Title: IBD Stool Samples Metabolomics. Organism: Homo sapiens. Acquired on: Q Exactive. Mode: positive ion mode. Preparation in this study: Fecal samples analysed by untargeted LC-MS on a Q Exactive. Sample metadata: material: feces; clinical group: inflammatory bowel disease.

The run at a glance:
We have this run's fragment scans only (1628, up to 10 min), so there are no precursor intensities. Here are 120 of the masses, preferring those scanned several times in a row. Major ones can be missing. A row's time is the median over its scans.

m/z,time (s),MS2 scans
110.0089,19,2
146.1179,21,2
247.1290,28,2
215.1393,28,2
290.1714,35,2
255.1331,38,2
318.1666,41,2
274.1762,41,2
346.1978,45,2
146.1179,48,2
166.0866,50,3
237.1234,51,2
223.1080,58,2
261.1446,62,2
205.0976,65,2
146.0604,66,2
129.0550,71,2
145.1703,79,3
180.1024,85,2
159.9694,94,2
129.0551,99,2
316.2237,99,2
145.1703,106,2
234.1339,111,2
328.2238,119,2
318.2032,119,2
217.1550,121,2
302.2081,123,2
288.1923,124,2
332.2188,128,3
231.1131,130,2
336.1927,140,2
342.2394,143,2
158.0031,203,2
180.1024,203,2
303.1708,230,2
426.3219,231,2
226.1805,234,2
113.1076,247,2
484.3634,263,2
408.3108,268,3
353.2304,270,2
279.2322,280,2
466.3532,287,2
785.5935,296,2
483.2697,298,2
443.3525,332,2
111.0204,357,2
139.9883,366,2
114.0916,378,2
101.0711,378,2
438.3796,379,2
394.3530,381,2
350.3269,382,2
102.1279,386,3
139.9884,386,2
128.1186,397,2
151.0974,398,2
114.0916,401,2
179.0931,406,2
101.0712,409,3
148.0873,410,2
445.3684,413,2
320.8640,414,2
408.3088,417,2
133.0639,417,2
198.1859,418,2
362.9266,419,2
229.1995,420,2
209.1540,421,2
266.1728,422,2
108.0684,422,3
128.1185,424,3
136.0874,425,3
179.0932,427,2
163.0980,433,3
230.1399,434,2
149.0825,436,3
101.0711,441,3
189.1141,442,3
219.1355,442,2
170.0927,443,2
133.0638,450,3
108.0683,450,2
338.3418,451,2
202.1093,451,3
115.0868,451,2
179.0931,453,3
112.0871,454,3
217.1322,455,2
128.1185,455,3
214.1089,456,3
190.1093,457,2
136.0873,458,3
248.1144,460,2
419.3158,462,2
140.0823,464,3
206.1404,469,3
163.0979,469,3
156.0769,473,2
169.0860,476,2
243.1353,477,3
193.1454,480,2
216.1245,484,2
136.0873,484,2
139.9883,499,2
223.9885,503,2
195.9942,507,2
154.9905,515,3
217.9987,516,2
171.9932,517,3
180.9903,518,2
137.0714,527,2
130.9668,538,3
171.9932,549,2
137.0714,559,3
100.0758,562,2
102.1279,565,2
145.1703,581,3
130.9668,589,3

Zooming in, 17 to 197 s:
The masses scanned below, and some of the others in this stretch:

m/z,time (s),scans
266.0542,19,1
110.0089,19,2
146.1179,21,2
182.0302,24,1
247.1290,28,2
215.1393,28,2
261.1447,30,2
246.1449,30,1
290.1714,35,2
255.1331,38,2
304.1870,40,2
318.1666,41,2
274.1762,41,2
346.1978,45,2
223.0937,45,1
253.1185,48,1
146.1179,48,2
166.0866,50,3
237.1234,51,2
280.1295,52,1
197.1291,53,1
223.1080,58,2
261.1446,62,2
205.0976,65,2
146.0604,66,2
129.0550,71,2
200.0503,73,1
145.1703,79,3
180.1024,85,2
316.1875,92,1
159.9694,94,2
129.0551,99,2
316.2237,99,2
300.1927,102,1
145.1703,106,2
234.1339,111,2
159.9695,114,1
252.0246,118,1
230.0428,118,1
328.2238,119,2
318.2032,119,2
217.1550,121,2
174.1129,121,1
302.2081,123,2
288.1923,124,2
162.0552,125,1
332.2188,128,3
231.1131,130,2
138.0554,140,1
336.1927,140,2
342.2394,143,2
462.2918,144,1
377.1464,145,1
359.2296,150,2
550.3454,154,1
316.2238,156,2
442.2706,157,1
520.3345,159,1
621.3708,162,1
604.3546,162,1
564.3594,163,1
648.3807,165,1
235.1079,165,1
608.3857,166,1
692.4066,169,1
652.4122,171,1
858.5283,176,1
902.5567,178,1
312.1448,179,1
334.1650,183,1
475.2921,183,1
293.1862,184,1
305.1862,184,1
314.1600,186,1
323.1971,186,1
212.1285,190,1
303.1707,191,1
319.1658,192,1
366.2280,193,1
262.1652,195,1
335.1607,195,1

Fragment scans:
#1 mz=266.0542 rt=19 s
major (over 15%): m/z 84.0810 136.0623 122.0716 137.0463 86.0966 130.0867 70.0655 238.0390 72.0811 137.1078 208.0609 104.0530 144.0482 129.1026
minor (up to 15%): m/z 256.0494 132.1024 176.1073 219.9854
Small ions: 137.0463 C5H5N4O+, 136.0623 C5H6N5+, 130.0867 C6H12NO2+, 129.1026 C6H13N2O+, 122.0716 C6H8N3+, 86.0966 C5H12N+, 84.0810 C5H10N+, 72.0811 C4H10N+, 70.0655 C4H8N+.

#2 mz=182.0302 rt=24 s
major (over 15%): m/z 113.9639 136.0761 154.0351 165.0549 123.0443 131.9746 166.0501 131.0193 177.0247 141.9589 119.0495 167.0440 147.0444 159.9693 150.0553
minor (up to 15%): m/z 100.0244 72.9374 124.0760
Mass differences fit CO to 154.0351.

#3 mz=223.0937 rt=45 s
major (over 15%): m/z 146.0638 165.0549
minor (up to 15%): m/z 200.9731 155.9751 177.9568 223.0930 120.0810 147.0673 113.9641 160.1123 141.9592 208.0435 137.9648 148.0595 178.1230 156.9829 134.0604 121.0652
Small ions: 120.0810 C8H10N+. Candidate ion formulas, none certain: C8H19N2OS2+, score 0.25.

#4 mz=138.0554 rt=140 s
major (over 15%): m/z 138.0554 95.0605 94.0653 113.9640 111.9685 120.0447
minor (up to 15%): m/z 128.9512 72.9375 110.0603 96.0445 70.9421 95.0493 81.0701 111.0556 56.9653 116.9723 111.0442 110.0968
Ion formula C7H8NO2+; adduct and structure open.

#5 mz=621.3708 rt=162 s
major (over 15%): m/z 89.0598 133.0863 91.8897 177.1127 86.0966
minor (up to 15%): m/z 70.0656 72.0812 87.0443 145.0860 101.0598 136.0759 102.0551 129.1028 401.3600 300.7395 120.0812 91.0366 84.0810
Small ions: 145.0860 C7H13O3+, 136.0759 C8H10NO+, 133.0863 C6H13O3+, 129.1028 C6H13N2O+, 120.0812 C8H10N+, 102.0551 C4H8NO2+, 101.0598 C5H9O2+, 89.0598 C4H9O2+, 87.0443 C4H7O2+, 86.0966 C5H12N+, 84.0810 C5H10N+, 72.0812 C4H10N+, 70.0656 C4H8N+.

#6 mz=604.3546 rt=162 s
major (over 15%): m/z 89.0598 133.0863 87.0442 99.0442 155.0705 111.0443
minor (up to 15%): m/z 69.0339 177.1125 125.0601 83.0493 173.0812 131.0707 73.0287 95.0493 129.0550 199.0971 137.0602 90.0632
Likely formula C26H50O14 ([M+NH4]+, ion C26H54NO14+). (p = 0.96).
Peak formulas, by exact mass:
69.0339 C4H5O+
73.0287 C3H5O2+
83.0493 C5H7O+
87.0442 C4H7O2+
89.0598 C4H9O2+
99.0442 C5H7O2+
111.0443 C6H7O2+
125.0601 C7H9O2+
131.0707 C6H11O3+
133.0863 C6H13O3+
155.0705 C8H11O3+
173.0812 C8H13O4+
177.1125 C8H17O4+

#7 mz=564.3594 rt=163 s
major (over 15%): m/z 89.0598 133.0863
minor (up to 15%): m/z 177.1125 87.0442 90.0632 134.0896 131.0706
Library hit: dodecaethylene glycol; C24H50O13; [M+NH4]+; OCCOCCOCCOCCOCCOCCOCCOCCOCCOCCOCCOCCO.
Peak formulas, by exact mass:
87.0442 C4H7O2+
89.0598 C4H9O2+ (*CCOCCO)
131.0706 C6H11O3+
133.0863 C6H13O3+ (*CCOCCOCCO)
177.1125 C8H17O4+ (*CCOCCOCCOCCO)

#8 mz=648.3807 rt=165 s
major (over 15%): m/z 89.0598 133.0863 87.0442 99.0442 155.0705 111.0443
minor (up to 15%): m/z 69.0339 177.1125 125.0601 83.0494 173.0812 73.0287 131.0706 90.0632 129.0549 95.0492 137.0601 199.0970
Likely formula C28H54O15 ([M+NH4]+, ion C28H58NO15+). (p = 0.96).
Ranked candidates for C28H54O15 [M+NH4]+:
OCCOCCOCCOCCOCCOCCOC1COC2C(OCCOCCOCCOCCOCCO)COC12 (in silico): 0.14
none of these: 0.86
Peak formulas, by exact mass:
69.0339 C4H5O+
73.0287 C3H5O2+
83.0494 C5H7O+
87.0442 C4H7O2+
89.0598 C4H9O2+
99.0442 C5H7O2+
111.0443 C6H7O2+
125.0601 C7H9O2+
129.0549 C6H9O3+
131.0706 C6H11O3+
133.0863 C6H13O3+
155.0705 C8H11O3+
173.0812 C8H13O4+
177.1125 C8H17O4+

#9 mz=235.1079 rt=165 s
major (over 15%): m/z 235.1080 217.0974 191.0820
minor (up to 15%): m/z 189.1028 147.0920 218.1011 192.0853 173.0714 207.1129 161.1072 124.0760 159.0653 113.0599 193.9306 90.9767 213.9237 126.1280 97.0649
Ion formula C12H15N2O3+; adduct and structure open. (p = 1.00).
Peak formulas, by exact mass:
147.0920 C9H11N2+ (loss of C3H4O3)
189.1028 C11H13N2O+ (loss of CH2O2)
191.0820 C10H11N2O2+ (loss of C2H4O)
217.0974 C12H13N2O2+ (loss of H2O)
235.1080 C12H15N2O3+ precursor

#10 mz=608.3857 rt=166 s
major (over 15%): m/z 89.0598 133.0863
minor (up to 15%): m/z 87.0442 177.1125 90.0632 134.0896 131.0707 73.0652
Tentative: HO-PEG13-OH (C26H54O14, [M+NH4]+), C(COCCOCCOCCOCCOCCOCCOCCOCCOCCOCCO)OCCOCCO, or a close isomer.
Peak formulas, by exact mass:
73.0652 C4H9O+
87.0442 C4H7O2+
89.0598 C4H9O2+
133.0863 C6H13O3+
177.1125 C8H17O4+

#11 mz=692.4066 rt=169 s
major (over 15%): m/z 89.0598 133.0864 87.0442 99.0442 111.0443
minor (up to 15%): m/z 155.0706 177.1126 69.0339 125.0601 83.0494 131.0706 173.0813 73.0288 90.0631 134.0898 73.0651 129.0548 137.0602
Likely formula C30H58O16 ([M+NH4]+, ion C30H62NO16+). (p = 0.97).
Peak formulas, by exact mass:
69.0339 C4H5O+
73.0288 C3H5O2+
83.0494 C5H7O+
87.0442 C4H7O2+
89.0598 C4H9O2+
99.0442 C5H7O2+
111.0443 C6H7O2+
125.0601 C7H9O2+
131.0706 C6H11O3+
133.0864 C6H13O3+
155.0706 C8H11O3+
173.0813 C8H13O4+
177.1126 C8H17O4+

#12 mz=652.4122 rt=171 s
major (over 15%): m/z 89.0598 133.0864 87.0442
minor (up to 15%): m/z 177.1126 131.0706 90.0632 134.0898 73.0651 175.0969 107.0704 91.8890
Tentative: HO-PEG14-OH (C28H58O15, [M+NH4]+), OCCOCCOCCOCCOCCOCCOCCOCCOCCOCCOCCOCCOCCOCCO, or a close isomer.
Peak formulas, by exact mass:
73.0651 C4H9O+
87.0442 C4H7O2+
89.0598 C4H9O2+
131.0706 C6H11O3+
133.0864 C6H13O3+
175.0969 C8H15O4+
177.1126 C8H17O4+

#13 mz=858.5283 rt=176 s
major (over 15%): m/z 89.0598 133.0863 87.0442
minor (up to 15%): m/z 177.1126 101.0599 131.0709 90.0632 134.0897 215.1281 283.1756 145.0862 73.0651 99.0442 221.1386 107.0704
Best ion formula, uncertain: C37H80NO20+. (p = 0.69).
Peak formulas, by exact mass:
87.0442 C4H7O2+
89.0598 C4H9O2+
101.0599 C5H9O2+
131.0709 C6H11O3+
133.0863 C6H13O3+
177.1126 C8H17O4+

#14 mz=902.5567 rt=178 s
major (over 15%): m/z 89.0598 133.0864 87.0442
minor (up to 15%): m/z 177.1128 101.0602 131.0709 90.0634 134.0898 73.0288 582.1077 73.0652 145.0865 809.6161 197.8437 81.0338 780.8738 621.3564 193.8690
Best ion formula, uncertain: C39H84NO21+. (p = 0.61).
Peak formulas, by exact mass:
87.0442 C4H7O2+
89.0598 C4H9O2+
101.0602 C5H9O2+
131.0709 C6H11O3+
133.0864 C6H13O3+
177.1128 C8H17O4+

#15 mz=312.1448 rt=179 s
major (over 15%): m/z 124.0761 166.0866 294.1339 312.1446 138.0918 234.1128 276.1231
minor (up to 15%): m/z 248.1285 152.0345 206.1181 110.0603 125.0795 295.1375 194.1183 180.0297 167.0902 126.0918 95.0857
Ion formula C15H22NO6+; adduct and structure open. (p = 0.99).
Peak formulas, by exact mass:
110.0603 C6H8NO+
124.0761 C7H10NO+
138.0918 C8H12NO+
152.0345 C7H6NO3+
166.0866 C9H12NO2+
180.0297 C8H6NO4+
194.1183 C11H16NO2+
206.1181 C12H16NO2+
234.1128 C13H16NO3+ (loss of C2H6O3)
248.1285 C14H18NO3+ (loss of CH2O2 + H2O)
276.1231 C15H18NO4+ (loss of 2 H2O)
294.1339 C15H20NO5+ (loss of H2O)
312.1446 C15H22NO6+ precursor

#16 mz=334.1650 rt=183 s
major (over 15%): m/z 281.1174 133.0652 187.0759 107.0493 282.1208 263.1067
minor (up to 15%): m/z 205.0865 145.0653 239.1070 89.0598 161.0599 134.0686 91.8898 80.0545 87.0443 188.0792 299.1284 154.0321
Likely formula C18H20O5 ([M+NH4]+, ion C18H24NO5+). (p = 0.96).
Peak formulas, by exact mass:
107.0493 C7H7O+
133.0652 C9H9O+
145.0653 C10H9O+
161.0599 C10H9O2+
187.0759 C12H11O2+
205.0865 C12H13O3+
239.1070 C16H15O2+
263.1067 C18H15O2+
281.1174 C18H17O3+ (loss of 2 H2O + NH3)

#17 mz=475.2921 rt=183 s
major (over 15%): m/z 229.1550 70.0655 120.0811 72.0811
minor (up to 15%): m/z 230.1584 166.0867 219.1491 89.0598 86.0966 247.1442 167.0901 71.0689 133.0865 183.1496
Ion formula C25H39N4O5+; adduct and structure open. (p = 1.00). Class: Polypeptides.
Peak formulas, by exact mass:
70.0655 C4H8N+
72.0811 C4H10N+
86.0966 C5H12N+
120.0811 C8H10N+
166.0867 C9H12NO2+
219.1491 C13H19N2O+
229.1550 C11H21N2O3+

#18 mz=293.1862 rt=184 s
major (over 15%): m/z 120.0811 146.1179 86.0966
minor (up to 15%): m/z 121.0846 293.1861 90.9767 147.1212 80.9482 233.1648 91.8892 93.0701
Likely formula C16H24N2O3 ([M+H]+, ion C16H25N2O3+). (p = 0.98). Class: Carboxylic acids and derivatives.
Ranked candidates for C16H24N2O3 [M+H]+:
COC(=O)C(CC(C)C)NC(=O)C(N)Cc1ccccc1: 0.46
COC(=O)C(Cc1ccccc1)NC(=O)C(N)CC(C)C: 0.07
CCC(C)C(NC(=O)C(N)Cc1ccccc1)C(=O)OC (in silico): 0.03
none of these: 0.44
Peak formulas, by exact mass:
86.0966 C5H12N+
120.0811 C8H10N+
146.1179 C7H16NO2+
293.1861 C16H25N2O3+ precursor

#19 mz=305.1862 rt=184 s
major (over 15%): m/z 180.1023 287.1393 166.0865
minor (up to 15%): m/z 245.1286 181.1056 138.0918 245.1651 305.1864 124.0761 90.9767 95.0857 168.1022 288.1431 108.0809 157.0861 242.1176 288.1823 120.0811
Ion formula C17H25N2O3+; adduct and structure open. (p = 0.98).
Peak formulas, by exact mass:
95.0857 C7H11+
124.0761 C7H10NO+
138.0918 C8H12NO+
166.0865 C9H12NO2+
180.1023 C10H14NO2+
245.1286 C14H17N2O2+ (loss of C3H8O)
245.1651 C15H21N2O+ (loss of C2H4O2)
305.1864 C17H25N2O3+ precursor

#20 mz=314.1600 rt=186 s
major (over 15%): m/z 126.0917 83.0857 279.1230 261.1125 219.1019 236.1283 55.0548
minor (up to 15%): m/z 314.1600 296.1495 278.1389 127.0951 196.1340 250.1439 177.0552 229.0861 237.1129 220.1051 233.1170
Ion formula C15H24NO6+; adduct and structure open. (p = 0.97).
Peak formulas, by exact mass:
55.0548 C4H7+
83.0857 C6H11+
126.0917 C7H12NO+
196.1340 C11H18NO2+
219.1019 C13H15O3+
229.0861 C14H13O3+
236.1283 C13H18NO3+ (loss of C2H6O3)
237.1129 C13H17O4+ (loss of C2H7NO2)
250.1439 C14H20NO3+ (loss of CH2O2 + H2O)
261.1125 C15H17O4+ (loss of 2 H2O + NH3)
278.1389 C15H20NO4+ (loss of 2 H2O)
279.1230 C15H19O5+ (loss of H2O + NH3)
296.1495 C15H22NO5+ (loss of H2O)
314.1600 C15H24NO6+ precursor

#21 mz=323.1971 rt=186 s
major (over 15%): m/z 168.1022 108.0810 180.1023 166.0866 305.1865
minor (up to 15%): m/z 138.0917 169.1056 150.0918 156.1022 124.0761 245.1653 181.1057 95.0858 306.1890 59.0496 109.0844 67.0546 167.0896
Best ion formula, uncertain: C17H27N2O4+. (p = 0.64).
Peak formulas, by exact mass:
95.0858 C7H11+
108.0810 C7H10N+
124.0761 C7H10NO+
138.0917 C8H12NO+
150.0918 C9H12NO+
156.1022 C8H14NO2+
166.0866 C9H12NO2+
168.1022 C9H14NO2+
180.1023 C10H14NO2+
245.1653 C15H21N2O+ (loss of C2H6O3)
305.1865 C17H25N2O3+ (loss of H2O)

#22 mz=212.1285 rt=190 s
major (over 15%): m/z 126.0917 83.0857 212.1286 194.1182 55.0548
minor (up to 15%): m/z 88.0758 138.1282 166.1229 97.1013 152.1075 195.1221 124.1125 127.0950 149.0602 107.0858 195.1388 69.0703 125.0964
Likely formula C11H17NO3 ([M+H]+, ion C11H18NO3+). (p = 0.85).
Peak formulas, by exact mass:
55.0548 C4H7+
69.0703 C5H9+
83.0857 C6H11+
88.0758 C4H10NO+
97.1013 C7H13+
107.0858 C8H11+
124.1125 C8H14N+ (loss of C3H4O3)
125.0964 C8H13O+ (loss of C3H5NO2)
126.0917 C7H12NO+ (loss of C4H6O2)
138.1282 C9H16N+ (loss of C2H2O3)
149.0602 C9H9O2+
152.1075 C9H14NO+ (loss of C2H4O2)
166.1229 C10H16NO+ (loss of CH2O2)
194.1182 C11H16NO2+ (loss of H2O)
212.1286 C11H18NO3+ precursor

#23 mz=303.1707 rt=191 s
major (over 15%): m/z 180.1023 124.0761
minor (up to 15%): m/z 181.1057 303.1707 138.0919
Best ion formula, uncertain: C17H23N2O3+. (p = 0.53).
Peak formulas, by exact mass:
124.0761 C7H10NO+
180.1023 C10H14NO2+
303.1707 C17H23N2O3+ precursor

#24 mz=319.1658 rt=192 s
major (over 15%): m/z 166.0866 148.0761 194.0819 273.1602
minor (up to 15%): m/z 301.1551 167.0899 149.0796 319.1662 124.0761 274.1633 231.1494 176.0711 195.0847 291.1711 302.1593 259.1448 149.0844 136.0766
Likely formula C17H22N2O4 ([M+H]+, ion C17H23N2O4+). (p = 0.96).
Peak formulas, by exact mass:
124.0761 C7H10NO+
148.0761 C9H10NO+
166.0866 C9H12NO2+
176.0711 C10H10NO2+
194.0819 C10H12NO3+
231.1494 C14H19N2O+ (loss of C3H4O3)
273.1602 C16H21N2O2+ (loss of CH2O2)
301.1551 C17H21N2O3+ (loss of H2O)
319.1662 C17H23N2O4+ precursor

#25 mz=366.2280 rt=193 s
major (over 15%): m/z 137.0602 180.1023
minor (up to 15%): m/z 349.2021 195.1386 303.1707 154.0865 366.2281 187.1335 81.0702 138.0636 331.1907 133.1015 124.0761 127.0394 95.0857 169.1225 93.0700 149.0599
Ion formula C20H32NO5+; adduct and structure open. (p = 0.98).
Peak formulas, by exact mass:
81.0702 C6H9+
93.0700 C7H9+
95.0857 C7H11+
127.0394 C6H7O3+
133.1015 C10H13+
137.0602 C8H9O2+
149.0599 C9H9O2+
154.0865 C8H12NO2+
169.1225 C10H17O2+
180.1023 C10H14NO2+
187.1335 C10H19O3+
195.1386 C12H19O2+
331.1907 C20H27O4+ (loss of H2O + NH3)
349.2021 C20H29O5+ (loss of NH3)
366.2281 C20H32NO5+ precursor

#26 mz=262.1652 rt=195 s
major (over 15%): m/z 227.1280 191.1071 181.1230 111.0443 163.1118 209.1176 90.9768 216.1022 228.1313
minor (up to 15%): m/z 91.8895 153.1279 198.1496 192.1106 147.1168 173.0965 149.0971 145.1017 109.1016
Ion formula C12H24NO5+; adduct and structure open. (p = 1.00).
Peak formulas, by exact mass:
109.1016 C8H13+
111.0443 C6H7O2+
145.1017 C11H13+
147.1168 C11H15+
149.0971 C10H13O+
153.1279 C10H17O+
163.1118 C11H15O+
173.0965 C12H13O+
181.1230 C11H17O2+
191.1071 C12H15O2+
198.1496 C11H20NO2+ (loss of CH2O2 + H2O)
209.1176 C12H17O3+ (loss of 2 H2O + NH3)
227.1280 C12H19O4+ (loss of H2O + NH3)

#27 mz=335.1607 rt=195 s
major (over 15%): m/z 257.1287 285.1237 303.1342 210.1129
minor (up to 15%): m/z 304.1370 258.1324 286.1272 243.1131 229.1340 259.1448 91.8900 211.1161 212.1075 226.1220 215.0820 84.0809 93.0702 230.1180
Likely formula C17H22N2O5 ([M+H]+, ion C17H23N2O5+). (p = 0.99).
Peak formulas, by exact mass:
210.1129 C11H16NO3+
229.1340 C14H17N2O+
243.1131 C14H15N2O2+ (loss of C3H8O3)
257.1287 C15H17N2O2+ (loss of C2H6O3)
259.1448 C15H19N2O2+ (loss of C2H4O3)
285.1237 C16H17N2O3+
303.1342 C16H19N2O4+ (loss of CH4O)

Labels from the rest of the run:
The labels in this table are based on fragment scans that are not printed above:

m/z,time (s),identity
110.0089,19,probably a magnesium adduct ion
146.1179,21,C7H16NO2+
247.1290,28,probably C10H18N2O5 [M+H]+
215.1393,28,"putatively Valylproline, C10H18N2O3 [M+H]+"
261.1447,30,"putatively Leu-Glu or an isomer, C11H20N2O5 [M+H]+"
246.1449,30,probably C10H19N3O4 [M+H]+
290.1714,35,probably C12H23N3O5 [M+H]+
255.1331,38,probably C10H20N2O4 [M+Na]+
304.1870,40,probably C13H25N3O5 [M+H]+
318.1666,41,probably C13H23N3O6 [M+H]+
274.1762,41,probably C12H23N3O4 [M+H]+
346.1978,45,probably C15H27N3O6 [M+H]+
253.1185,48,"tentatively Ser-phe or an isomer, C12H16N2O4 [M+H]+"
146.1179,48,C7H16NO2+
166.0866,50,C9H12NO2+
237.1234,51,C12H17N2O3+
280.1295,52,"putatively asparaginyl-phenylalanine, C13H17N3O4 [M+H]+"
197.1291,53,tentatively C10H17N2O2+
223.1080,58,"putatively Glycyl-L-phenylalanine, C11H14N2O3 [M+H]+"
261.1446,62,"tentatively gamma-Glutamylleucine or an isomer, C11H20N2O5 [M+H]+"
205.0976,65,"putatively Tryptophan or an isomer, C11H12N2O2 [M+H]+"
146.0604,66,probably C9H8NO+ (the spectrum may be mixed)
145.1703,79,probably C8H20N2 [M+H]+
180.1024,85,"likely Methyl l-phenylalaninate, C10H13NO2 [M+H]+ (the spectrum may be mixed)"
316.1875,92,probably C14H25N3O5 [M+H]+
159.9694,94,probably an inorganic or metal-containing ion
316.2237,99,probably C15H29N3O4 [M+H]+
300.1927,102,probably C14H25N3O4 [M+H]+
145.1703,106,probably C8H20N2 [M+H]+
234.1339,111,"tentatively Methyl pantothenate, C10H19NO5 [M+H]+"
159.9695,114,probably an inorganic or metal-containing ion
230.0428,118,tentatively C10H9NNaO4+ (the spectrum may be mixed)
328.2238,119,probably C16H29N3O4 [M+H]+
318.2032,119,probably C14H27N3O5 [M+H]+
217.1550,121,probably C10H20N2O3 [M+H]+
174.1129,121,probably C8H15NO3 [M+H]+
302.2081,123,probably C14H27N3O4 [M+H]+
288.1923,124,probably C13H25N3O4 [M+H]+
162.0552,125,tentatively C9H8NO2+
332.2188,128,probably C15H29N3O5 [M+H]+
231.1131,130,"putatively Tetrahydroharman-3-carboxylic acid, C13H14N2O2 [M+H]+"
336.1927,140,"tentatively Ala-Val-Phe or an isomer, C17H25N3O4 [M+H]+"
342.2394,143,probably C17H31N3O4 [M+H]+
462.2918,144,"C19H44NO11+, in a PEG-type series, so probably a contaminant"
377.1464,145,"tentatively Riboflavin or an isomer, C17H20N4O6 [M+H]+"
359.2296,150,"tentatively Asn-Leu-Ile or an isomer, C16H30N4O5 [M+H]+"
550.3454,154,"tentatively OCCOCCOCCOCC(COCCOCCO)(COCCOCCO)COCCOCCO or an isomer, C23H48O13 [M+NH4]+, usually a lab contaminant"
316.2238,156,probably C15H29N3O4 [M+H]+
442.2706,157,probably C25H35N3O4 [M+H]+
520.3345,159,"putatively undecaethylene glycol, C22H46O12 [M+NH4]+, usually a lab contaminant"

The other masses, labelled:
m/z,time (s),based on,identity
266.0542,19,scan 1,unassigned
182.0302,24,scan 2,unassigned
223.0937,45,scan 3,unassigned
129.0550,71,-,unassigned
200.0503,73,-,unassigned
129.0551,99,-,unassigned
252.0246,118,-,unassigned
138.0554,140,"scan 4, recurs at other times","probably C7H8NO2+ (perhaps background, or a peak's tail)"
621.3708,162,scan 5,unassigned
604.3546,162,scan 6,"probably C26H50O14 [M+NH4]+, in a PEG-type series, so probably a contaminant"
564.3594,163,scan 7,"putatively dodecaethylene glycol, C24H50O13 [M+NH4]+, usually a lab contaminant"
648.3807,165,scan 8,"probably C28H54O15 [M+NH4]+, in a PEG-type series, so probably a contaminant"
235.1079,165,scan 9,C12H15N2O3+
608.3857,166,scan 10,"tentatively HO-PEG13-OH or an isomer, C26H54O14 [M+NH4]+, usually a lab contaminant"
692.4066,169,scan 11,"probably C30H58O16 [M+NH4]+, in a PEG-type series, so probably a contaminant"
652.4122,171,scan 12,"tentatively HO-PEG14-OH or an isomer, C28H58O15 [M+NH4]+, usually a lab contaminant"
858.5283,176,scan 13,"tentatively C37H80NO20+, in a PEG-type series, so probably a contaminant"
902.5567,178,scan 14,"tentatively C39H84NO21+, in a PEG-type series, so probably a contaminant"
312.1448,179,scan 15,C15H22NO6+
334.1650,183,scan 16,probably C18H20O5 [M+NH4]+
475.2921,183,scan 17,C25H39N4O5+
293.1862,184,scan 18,probably C16H24N2O3 [M+H]+
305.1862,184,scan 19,C17H25N2O3+
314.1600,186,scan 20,C15H24NO6+
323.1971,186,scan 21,tentatively C17H27N2O4+
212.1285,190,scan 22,probably C11H17NO3 [M+H]+
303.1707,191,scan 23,tentatively C17H23N2O3+
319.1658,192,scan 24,probably C17H22N2O4 [M+H]+
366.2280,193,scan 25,C20H32NO5+
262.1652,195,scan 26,C12H24NO5+
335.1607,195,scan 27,probably C17H22N2O5 [M+H]+